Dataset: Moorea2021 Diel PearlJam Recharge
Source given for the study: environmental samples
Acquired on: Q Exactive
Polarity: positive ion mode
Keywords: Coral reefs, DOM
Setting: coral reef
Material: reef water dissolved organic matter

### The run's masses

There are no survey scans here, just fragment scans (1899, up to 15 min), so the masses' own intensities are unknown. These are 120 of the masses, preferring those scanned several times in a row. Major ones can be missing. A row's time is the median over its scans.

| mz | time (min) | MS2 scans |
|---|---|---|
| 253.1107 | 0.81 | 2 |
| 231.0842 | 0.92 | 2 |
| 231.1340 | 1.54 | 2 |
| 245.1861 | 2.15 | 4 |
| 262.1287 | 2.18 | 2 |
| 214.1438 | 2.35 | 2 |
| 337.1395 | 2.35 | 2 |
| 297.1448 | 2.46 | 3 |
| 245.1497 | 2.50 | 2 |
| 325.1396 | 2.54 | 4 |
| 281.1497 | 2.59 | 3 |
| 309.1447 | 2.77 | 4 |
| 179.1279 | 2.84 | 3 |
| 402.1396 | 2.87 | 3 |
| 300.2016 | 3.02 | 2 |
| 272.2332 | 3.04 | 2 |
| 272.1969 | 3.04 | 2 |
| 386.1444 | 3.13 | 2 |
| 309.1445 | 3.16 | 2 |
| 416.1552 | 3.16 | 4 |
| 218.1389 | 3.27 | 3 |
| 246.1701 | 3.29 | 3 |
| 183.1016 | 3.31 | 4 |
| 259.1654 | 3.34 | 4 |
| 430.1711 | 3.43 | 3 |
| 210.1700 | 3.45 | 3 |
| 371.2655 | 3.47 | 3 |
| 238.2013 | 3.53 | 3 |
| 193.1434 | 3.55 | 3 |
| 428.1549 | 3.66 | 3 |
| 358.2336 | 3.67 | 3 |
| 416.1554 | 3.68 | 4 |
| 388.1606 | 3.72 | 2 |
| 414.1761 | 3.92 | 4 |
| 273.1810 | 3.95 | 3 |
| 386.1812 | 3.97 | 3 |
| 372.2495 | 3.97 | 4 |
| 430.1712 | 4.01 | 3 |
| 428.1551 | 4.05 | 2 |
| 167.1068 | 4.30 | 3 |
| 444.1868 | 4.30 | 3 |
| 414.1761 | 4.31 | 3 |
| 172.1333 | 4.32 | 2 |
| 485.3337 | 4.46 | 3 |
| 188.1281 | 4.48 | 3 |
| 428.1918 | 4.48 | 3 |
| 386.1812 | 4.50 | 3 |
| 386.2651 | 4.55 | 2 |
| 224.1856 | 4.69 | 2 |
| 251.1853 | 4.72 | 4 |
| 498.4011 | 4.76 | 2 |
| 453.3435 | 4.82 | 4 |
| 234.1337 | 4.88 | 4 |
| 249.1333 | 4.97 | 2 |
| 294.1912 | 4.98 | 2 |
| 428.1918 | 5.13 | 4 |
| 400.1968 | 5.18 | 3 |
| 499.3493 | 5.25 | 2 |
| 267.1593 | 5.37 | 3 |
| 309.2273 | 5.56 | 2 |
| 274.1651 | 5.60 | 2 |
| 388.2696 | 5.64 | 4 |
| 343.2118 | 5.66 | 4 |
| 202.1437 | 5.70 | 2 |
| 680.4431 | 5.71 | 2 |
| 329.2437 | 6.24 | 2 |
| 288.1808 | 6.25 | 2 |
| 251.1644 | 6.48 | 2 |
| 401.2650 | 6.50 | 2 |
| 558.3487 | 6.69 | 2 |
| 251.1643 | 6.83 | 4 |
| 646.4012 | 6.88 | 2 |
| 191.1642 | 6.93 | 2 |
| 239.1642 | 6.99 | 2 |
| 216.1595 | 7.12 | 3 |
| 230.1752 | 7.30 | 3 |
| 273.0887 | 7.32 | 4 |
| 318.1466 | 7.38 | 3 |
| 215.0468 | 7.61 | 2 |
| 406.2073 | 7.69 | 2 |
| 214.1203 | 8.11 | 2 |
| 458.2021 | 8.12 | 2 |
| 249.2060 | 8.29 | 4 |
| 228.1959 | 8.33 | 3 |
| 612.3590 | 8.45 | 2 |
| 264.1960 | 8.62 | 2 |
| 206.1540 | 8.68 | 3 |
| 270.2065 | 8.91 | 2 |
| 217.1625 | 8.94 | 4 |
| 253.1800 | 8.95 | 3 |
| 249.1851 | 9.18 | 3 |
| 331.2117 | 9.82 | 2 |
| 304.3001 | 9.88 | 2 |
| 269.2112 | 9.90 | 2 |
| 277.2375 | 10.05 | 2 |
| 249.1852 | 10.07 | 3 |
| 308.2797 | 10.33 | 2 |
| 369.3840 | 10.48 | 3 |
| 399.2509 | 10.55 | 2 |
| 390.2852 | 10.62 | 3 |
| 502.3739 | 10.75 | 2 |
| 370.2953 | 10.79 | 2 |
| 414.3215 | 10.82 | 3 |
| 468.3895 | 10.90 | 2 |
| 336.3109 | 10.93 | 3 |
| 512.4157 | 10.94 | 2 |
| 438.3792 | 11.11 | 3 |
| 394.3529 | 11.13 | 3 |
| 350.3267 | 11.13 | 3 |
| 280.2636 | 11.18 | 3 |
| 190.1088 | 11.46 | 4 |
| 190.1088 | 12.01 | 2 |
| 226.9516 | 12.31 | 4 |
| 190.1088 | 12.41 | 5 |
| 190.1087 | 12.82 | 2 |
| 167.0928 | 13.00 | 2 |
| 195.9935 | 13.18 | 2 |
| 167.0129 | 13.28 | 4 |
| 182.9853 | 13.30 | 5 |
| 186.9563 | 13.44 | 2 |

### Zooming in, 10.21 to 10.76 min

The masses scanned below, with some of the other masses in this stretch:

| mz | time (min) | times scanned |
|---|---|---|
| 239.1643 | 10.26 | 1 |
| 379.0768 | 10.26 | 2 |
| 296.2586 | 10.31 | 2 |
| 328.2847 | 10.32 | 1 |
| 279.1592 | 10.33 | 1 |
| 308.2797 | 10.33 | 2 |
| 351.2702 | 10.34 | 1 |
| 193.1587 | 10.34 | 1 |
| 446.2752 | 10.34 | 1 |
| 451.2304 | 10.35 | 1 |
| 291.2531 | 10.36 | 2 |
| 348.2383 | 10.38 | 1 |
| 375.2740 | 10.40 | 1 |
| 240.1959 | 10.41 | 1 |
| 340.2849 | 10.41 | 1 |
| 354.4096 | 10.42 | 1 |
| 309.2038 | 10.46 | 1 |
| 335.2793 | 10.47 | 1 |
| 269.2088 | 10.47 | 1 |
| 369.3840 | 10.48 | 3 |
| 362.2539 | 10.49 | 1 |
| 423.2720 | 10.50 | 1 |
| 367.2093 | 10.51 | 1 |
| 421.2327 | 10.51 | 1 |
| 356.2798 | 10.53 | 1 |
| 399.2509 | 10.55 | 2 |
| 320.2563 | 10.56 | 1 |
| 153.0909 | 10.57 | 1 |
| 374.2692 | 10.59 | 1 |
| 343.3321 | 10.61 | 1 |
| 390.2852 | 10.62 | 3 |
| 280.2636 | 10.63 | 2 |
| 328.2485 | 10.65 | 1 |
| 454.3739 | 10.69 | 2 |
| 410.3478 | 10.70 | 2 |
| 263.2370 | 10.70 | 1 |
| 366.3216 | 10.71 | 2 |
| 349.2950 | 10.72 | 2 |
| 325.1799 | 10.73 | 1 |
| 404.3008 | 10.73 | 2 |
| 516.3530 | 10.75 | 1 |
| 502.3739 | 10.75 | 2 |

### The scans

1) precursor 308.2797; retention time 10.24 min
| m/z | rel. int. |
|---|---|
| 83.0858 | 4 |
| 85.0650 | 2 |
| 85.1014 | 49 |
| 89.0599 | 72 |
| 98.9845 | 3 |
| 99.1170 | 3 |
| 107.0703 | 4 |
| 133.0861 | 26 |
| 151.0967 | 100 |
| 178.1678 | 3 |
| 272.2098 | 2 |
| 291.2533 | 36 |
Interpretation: [M+NH4]+ of C16H34O4; a weak lead is 2-[2-(2-decoxyethoxy)ethoxy]ethanol, CCCCCCCCCCOCCOCCOCCO or something close to it. (p = 0.56). Class: Organooxygen compounds.
Annotated peaks: 291.2533 C16H35O4+; 151.0967 C6H15O4+; 107.0703 C4H11O3+; 85.1014 C6H13+

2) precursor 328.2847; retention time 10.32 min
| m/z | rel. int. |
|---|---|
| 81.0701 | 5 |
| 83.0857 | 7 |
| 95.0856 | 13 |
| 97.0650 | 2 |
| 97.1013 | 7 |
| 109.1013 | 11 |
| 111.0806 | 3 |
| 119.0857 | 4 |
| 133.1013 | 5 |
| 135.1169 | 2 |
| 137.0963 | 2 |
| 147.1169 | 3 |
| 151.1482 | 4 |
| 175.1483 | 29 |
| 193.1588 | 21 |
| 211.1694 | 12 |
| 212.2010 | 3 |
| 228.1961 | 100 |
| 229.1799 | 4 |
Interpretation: The ion is C19H38NO3+. A better scan would help confirm this. (p = 0.96).
Annotated peaks: 228.1961 C13H26NO2+; 211.1694 C13H23O2+; 175.1483 C13H19+; 133.1013 C10H13+; 109.1013 C8H13+; 97.1013 C7H13+; 95.0856 C7H11+; 83.0857 C6H11+; 81.0701 C6H9+

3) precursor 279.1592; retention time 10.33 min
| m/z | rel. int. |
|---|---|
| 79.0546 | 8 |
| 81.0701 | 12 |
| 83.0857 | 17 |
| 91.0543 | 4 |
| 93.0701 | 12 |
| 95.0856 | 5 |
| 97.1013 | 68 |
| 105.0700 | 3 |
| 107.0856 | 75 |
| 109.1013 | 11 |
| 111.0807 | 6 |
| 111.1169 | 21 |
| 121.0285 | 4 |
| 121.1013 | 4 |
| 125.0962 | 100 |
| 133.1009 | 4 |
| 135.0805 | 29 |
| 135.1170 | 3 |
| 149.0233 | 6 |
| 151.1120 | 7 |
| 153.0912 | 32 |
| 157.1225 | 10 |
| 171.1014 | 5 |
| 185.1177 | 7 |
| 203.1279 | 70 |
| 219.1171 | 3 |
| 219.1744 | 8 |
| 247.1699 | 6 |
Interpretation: [M+H]+ of C16H22O4; a weak lead is 1-O-methyl 9-O-phenyl nonanedioate, COC(=O)CCCCCCCC(=O)Oc1ccccc1 or something close to it. (p = 0.51).
Possible structures for C16H22O4 [M+H]+ (probability): 30% 1-O-methyl 9-O-phenyl nonanedioate, COC(=O)CCCCCCCC(=O)Oc1ccccc1; 70% other
Annotated peaks: 203.1279 C10H19O4+; 185.1177 C10H17O3+; 171.1014 C9H15O3+; 157.1225 C9H17O2+; 153.0912 C9H13O2+; 151.1120 C10H15O+; 149.0233 C8H5O3+; 135.0805 C9H11O+; 125.0962 C8H13O+; 121.1013 C9H13+; 111.1169 C8H15+; 111.0807 C7H11O+; 109.1013 C8H13+; 107.0856 C8H11+; 97.1013 C7H13+; 95.0856 C7H11+; 93.0701 C7H9+; 83.0857 C6H11+; 81.0701 C6H9+; 79.0546 C6H7+

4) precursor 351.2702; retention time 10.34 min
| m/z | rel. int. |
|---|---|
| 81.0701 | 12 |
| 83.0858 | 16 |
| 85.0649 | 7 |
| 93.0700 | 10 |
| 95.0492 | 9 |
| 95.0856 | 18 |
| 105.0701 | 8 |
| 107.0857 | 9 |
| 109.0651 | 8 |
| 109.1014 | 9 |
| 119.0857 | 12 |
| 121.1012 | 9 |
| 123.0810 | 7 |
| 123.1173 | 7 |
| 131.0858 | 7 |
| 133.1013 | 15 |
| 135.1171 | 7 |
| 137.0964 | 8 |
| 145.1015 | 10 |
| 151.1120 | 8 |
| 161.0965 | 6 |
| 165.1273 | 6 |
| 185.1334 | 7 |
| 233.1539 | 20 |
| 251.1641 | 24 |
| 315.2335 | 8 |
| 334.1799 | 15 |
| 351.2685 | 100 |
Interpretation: Low-mass fragments fit 165.1273 C11H17O+, 151.1120 C10H15O+, 145.1015 C11H13+, 137.0964 C9H13O+, 135.1171 C10H15+, 133.1013 C10H13+, 131.0858 C10H11+, 123.1173 C9H15+, 123.0810 C8H11O+, 121.1012 C9H13+, 119.0857 C9H11+, 109.1014 C8H13+, 109.0651 C7H9O+, 107.0857 C8H11+, 105.0701 C8H9+, 95.0856 C7H11+, 95.0492 C6H7O+, 93.0700 C7H9+, 85.0649 C5H9O+, 83.0858 C6H11+, 81.0701 C6H9+. No confident formula. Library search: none.

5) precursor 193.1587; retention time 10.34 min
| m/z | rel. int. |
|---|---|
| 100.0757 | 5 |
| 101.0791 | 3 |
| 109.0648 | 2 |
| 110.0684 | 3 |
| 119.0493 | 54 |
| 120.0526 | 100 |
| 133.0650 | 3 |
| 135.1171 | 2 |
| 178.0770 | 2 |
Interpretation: The ion is C13H21O+. Another ion of the same compound would help confirm this. Much of the strong signal is not assigned to this ion.

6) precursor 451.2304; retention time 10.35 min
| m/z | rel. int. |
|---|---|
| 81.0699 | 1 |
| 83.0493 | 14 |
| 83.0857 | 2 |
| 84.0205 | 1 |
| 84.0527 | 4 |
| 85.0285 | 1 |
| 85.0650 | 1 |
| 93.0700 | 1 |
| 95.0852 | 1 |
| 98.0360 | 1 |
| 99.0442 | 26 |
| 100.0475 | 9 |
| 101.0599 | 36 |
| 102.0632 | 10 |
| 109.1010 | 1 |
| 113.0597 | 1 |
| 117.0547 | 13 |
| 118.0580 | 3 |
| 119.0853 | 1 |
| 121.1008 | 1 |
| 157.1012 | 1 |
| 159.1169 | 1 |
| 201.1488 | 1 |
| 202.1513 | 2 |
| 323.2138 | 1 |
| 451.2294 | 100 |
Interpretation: Best ion formula, uncertain: C22H36NaO8+. A better scan would help confirm this. (p = 0.79).
Annotated peaks: 451.2294 precursor; 117.0547 C5H9O3+; 101.0599 C5H9O2+; 99.0442 C5H7O2+; 83.0857 C6H11+; 83.0493 C5H7O+

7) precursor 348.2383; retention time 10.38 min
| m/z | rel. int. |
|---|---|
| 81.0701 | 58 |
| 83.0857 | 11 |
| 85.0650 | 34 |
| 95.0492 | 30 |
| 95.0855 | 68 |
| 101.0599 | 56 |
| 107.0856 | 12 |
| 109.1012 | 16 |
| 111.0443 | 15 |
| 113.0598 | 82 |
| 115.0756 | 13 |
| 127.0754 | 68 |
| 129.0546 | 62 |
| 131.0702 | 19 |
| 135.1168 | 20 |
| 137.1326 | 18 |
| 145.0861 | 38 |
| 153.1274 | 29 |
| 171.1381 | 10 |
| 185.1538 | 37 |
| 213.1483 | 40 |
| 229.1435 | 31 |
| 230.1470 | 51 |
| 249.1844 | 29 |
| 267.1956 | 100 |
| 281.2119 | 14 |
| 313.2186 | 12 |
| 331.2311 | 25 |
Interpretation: Ion C17H34NO6+, likely [M+NH4]+ of C17H30O6; structure open. (p = 0.87).
Annotated peaks: 267.1956 C16H27O3+; 249.1844 C16H25O2+; 229.1435 C12H21O4+; 213.1483 C12H21O3+; 185.1538 C11H21O2+; 171.1381 C10H19O2+; 153.1274 C10H17O+; 145.0861 C7H13O3+; 137.1326 C10H17+; 135.1168 C10H15+; 131.0702 C6H11O3+; 129.0546 C6H9O3+; 127.0754 C7H11O2+; 115.0756 C6H11O2+; 113.0598 C6H9O2+; 111.0443 C6H7O2+; 109.1012 C8H13+; 107.0856 C8H11+; 101.0599 C5H9O2+; 95.0855 C7H11+; 95.0492 C6H7O+; 85.0650 C5H9O+; 83.0857 C6H11+; 81.0701 C6H9+

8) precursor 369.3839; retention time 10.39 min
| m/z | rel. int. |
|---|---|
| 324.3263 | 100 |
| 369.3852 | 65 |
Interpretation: Likely Stearamidopropyl dimethylamine, CCCCCCCCCCCCCCCCCC(=O)NCCCN(C)C or a close isomer (C23H48N2O, [M+H]+). (p = 0.74). Class: Fatty Acyls.
Annotated peaks: 369.3852 precursor; 324.3263 C21H42NO+

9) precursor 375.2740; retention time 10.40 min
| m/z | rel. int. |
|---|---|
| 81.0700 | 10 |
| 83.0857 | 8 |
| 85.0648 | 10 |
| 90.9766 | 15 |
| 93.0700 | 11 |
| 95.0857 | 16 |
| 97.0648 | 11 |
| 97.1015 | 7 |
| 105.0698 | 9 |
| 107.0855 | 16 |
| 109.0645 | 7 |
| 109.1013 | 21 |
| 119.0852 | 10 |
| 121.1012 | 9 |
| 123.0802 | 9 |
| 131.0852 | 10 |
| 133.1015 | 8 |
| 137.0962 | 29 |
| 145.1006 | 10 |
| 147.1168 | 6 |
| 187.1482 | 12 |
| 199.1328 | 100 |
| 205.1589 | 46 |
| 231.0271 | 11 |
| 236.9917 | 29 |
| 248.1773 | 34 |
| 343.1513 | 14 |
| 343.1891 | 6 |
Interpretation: Best ion formula, uncertain: C20H39O6+. (p = 0.72).
Annotated peaks: 205.1589 C14H21O+; 199.1328 C11H19O3+; 187.1482 C14H19+; 147.1168 C11H15+; 145.1006 C11H13+; 137.0962 C9H13O+; 133.1015 C10H13+; 131.0852 C10H11+; 123.0802 C8H11O+; 121.1012 C9H13+; 119.0852 C9H11+; 109.1013 C8H13+; 109.0645 C7H9O+; 107.0855 C8H11+; 105.0698 C8H9+; 97.1015 C7H13+; 97.0648 C6H9O+; 95.0857 C7H11+; 93.0700 C7H9+; 85.0648 C5H9O+; 83.0857 C6H11+; 81.0700 C6H9+

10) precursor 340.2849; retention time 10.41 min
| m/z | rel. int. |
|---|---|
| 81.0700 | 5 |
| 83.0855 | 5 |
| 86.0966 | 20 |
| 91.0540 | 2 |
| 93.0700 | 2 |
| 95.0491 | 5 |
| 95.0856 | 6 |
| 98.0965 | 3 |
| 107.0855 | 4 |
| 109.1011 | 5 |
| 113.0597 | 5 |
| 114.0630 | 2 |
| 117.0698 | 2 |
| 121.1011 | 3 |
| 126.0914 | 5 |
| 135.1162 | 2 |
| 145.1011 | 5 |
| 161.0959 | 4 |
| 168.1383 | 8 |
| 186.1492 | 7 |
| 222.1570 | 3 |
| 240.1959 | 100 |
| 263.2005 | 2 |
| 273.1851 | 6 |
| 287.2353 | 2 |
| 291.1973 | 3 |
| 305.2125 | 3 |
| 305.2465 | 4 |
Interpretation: The ion is C20H38NO3+. (p = 0.97).
Annotated peaks: 240.1959 C14H26NO2+; 186.1492 C10H20NO2+; 168.1383 C10H18NO+; 161.0959 C11H13O+; 145.1011 C11H13+; 126.0914 C7H12NO+; 113.0597 C6H9O2+; 109.1011 C8H13+; 107.0855 C8H11+; 95.0856 C7H11+; 95.0491 C6H7O+; 86.0966 C5H12N+; 83.0855 C6H11+; 81.0700 C6H9+

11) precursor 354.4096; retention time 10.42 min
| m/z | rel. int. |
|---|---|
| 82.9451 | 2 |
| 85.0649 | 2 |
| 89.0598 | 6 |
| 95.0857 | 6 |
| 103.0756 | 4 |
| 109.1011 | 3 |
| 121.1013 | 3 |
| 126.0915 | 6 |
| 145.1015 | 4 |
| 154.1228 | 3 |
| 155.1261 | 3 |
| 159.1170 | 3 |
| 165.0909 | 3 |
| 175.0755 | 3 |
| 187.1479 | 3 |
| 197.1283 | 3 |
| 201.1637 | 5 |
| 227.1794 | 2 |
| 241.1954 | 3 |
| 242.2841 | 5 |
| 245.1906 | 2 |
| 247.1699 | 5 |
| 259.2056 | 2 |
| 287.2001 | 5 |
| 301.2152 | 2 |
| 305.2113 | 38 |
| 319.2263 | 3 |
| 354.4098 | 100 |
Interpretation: Low-mass fragments fit 154.1228 C9H16NO+, 145.1015 C11H13+, 126.0915 C7H12NO+, 121.1013 C9H13+, 109.1011 C8H13+, 103.0756 C5H11O2+, 95.0857 C7H11+, 89.0598 C4H9O2+, 85.0649 C5H9O+. Commonly read as 89.0598 (polyethylene glycol unit), though other structures fit. No confident formula. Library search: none.

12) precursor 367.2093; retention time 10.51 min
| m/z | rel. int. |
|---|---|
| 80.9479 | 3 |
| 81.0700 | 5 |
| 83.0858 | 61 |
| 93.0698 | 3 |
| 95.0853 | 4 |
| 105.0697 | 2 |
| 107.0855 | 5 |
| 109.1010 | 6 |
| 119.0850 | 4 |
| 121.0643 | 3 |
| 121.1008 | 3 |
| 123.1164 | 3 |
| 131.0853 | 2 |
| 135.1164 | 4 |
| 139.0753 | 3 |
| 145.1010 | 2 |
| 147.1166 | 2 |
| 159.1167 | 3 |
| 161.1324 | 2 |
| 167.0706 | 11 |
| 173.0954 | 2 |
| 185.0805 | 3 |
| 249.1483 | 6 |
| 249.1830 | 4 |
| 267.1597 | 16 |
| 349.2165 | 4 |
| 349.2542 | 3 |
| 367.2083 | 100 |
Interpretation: Ion C18H32NaO6+, likely [M+Na]+ of C18H32O6; structure open. (p = 0.91). Class: Fatty Acyls. Another ion of the same compound would help confirm this.
Annotated peaks: 367.2083 precursor; 267.1597 C15H23O4+; 249.1830 C14H26NaO2+; 249.1483 C15H21O3+; 185.0805 C9H13O4+; 167.0706 C9H11O3+; 159.1167 C12H15+; 147.1166 C11H15+; 139.0753 C8H11O2+; 135.1164 C10H15+; 123.1164 C9H15+; 121.1008 C9H13+; 121.0643 C8H9O+; 119.0850 C9H11+; 109.1010 C8H13+; 107.0855 C8H11+; 95.0853 C7H11+; 93.0698 C7H9+; 83.0858 C6H11+; 81.0700 C6H9+

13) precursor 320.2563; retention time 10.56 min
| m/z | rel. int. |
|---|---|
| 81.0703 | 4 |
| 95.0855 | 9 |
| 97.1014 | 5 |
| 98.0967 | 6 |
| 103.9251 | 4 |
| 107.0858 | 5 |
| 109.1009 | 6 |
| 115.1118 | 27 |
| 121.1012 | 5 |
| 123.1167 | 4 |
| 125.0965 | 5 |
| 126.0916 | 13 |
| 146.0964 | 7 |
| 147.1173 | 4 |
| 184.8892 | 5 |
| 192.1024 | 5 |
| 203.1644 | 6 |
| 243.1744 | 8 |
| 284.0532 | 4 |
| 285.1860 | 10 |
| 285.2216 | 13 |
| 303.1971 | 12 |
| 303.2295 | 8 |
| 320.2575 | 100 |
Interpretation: The ion is C18H35NNaO2+. Another ion of the same compound would help confirm this. (p = 0.98).
Annotated peaks: 320.2575 precursor; 303.2295 C18H32NaO2+; 147.1173 C11H15+; 126.0916 C7H12NO+; 125.0965 C8H13O+; 123.1167 C9H15+; 121.1012 C9H13+; 115.1118 C7H15O+; 109.1009 C8H13+; 107.0858 C8H11+; 98.0967 C6H12N+; 97.1014 C7H13+; 95.0855 C7H11+; 81.0703 C6H9+

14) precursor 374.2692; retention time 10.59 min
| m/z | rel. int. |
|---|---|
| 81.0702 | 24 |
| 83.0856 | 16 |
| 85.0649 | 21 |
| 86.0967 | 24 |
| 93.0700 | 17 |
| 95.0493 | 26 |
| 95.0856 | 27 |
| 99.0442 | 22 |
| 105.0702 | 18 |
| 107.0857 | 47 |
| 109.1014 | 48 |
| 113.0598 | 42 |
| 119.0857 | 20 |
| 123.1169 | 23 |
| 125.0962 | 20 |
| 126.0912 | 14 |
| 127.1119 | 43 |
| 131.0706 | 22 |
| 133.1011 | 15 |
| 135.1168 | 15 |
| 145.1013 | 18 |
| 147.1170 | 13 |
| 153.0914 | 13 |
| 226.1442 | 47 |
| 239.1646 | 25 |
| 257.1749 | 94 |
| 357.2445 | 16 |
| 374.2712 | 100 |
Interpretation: Best ion formula, uncertain: C23H36NO3+. (p = 0.66).
Annotated peaks: 374.2712 precursor; 239.1646 C14H23O3+; 226.1442 C12H20NO3+; 153.0914 C9H13O2+; 147.1170 C11H15+; 145.1013 C11H13+; 135.1168 C10H15+; 133.1011 C10H13+; 131.0706 C6H11O3+; 127.1119 C8H15O+; 126.0912 C7H12NO+; 125.0962 C8H13O+; 123.1169 C9H15+; 119.0857 C9H11+; 113.0598 C6H9O2+; 109.1014 C8H13+; 107.0857 C8H11+; 105.0702 C8H9+; 99.0442 C5H7O2+; 95.0856 C7H11+; 95.0493 C6H7O+; 93.0700 C7H9+; 86.0967 C5H12N+; 85.0649 C5H9O+; 83.0856 C6H11+; 81.0702 C6H9+

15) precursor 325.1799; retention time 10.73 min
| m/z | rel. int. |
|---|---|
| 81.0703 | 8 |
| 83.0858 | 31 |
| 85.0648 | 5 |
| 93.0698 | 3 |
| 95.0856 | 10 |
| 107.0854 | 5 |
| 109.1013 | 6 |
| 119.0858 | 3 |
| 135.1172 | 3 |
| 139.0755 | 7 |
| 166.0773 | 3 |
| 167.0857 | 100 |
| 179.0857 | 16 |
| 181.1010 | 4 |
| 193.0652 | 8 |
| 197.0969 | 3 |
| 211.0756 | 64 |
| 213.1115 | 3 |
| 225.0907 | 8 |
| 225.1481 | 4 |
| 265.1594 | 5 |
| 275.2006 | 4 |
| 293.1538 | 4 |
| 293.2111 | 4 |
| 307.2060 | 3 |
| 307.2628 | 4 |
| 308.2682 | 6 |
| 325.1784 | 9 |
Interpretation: The ion is C21H25O3+. (p = 0.94).
Annotated peaks: 325.1784 precursor; 265.1594 C19H21O+; 225.1481 C13H21O3+; 225.0907 C15H13O2+; 211.0756 C14H11O2+; 193.0652 C14H9O+; 181.1010 C14H13+; 179.0857 C14H11+; 167.0857 C13H11+; 139.0755 C8H11O2+; 109.1013 C8H13+; 107.0854 C8H11+; 95.0856 C7H11+; 85.0648 C5H9O+; 83.0858 C6H11+; 81.0703 C6H9+

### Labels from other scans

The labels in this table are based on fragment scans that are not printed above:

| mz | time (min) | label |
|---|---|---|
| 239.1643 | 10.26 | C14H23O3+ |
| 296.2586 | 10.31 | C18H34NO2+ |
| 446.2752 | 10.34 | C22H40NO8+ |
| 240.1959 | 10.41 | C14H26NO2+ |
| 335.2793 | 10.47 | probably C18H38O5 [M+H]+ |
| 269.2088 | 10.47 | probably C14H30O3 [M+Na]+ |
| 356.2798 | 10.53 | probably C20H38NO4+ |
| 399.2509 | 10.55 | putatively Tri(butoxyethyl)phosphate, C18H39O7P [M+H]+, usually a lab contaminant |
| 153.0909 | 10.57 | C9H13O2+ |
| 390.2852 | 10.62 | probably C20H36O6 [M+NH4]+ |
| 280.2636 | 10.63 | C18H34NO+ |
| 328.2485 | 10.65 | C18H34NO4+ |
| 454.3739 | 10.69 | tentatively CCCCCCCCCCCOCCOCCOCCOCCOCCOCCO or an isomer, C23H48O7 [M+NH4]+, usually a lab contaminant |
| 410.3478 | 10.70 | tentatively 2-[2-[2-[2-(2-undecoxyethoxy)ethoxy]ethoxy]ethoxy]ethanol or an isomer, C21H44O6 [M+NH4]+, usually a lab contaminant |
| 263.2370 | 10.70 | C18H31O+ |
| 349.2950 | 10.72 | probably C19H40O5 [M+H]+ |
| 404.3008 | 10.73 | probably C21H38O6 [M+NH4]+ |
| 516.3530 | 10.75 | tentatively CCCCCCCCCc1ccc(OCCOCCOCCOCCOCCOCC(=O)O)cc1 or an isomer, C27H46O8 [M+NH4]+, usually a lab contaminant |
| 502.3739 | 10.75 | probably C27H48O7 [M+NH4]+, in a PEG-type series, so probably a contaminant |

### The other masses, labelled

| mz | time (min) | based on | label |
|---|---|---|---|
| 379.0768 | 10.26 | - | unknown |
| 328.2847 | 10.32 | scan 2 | probably C19H38NO3+ |
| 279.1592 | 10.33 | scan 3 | tentatively 1-O-methyl 9-O-phenyl nonanedioate or an isomer, C16H22O4 [M+H]+ |
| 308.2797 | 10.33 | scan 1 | tentatively 2-[2-(2-decoxyethoxy)ethoxy]ethanol or an isomer, C16H34O4 [M+NH4]+, usually a lab contaminant |
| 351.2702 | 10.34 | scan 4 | unknown |
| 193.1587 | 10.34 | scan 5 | probably C13H21O+ (the spectrum may be mixed) |
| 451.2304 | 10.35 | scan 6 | tentatively C22H36NaO8+ |
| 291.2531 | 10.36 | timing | probably [M+H]+ of the molecule that gives 308.2797 (tentatively 2-[2-(2-decoxyethoxy)ethoxy]ethanol or an isomer), usually a lab contaminant |
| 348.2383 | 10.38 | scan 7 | probably C17H30O6 [M+NH4]+ |
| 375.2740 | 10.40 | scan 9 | tentatively C20H39O6+ |
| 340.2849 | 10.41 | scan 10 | C20H38NO3+ |
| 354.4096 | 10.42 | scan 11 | unknown |
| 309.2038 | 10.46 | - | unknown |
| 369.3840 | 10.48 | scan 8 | likely Stearamidopropyl dimethylamine or an isomer, C23H48N2O [M+H]+, usually a lab contaminant |
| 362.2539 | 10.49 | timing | probably [M+NH4]+ of the molecule that gives 367.2093 (C18H32O6) |
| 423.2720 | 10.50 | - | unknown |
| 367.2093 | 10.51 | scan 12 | probably C18H32O6 [M+Na]+ |
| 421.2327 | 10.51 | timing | probably [M+Na]+ of the molecule that gives 399.2509 (putatively Tri(butoxyethyl)phosphate), usually a lab contaminant |
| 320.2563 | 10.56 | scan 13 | probably C18H35NNaO2+ |
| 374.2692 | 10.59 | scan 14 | tentatively C23H36NO3+ |
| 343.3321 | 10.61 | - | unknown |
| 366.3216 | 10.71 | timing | probably [M+NH4]+ of the molecule that gives 349.2950 (C19H40O5) |
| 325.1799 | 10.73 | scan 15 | C21H25O3+ |

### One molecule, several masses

- At 10.33 min, 2 masses probably come from one molecule, tentatively 2-[2-(2-decoxyethoxy)ethoxy]ethanol or an isomer (C16H34O4), usually a lab contaminant: 308.2797 [M+NH4]+ and 291.2531 [M+H]+.
- At 10.51 min, 2 masses probably come from one molecule, C18H32O6: 367.2093 [M+Na]+ and 362.2539 [M+NH4]+.
- At 10.55 min, 2 masses probably come from one molecule, putatively Tri(butoxyethyl)phosphate (C18H39O7P), usually a lab contaminant: 399.2509 [M+H]+ and 421.2327 [M+Na]+.
- At 10.72 min, 2 masses probably come from one molecule, C19H40O5: 349.2950 [M+H]+ and 366.3216 [M+NH4]+.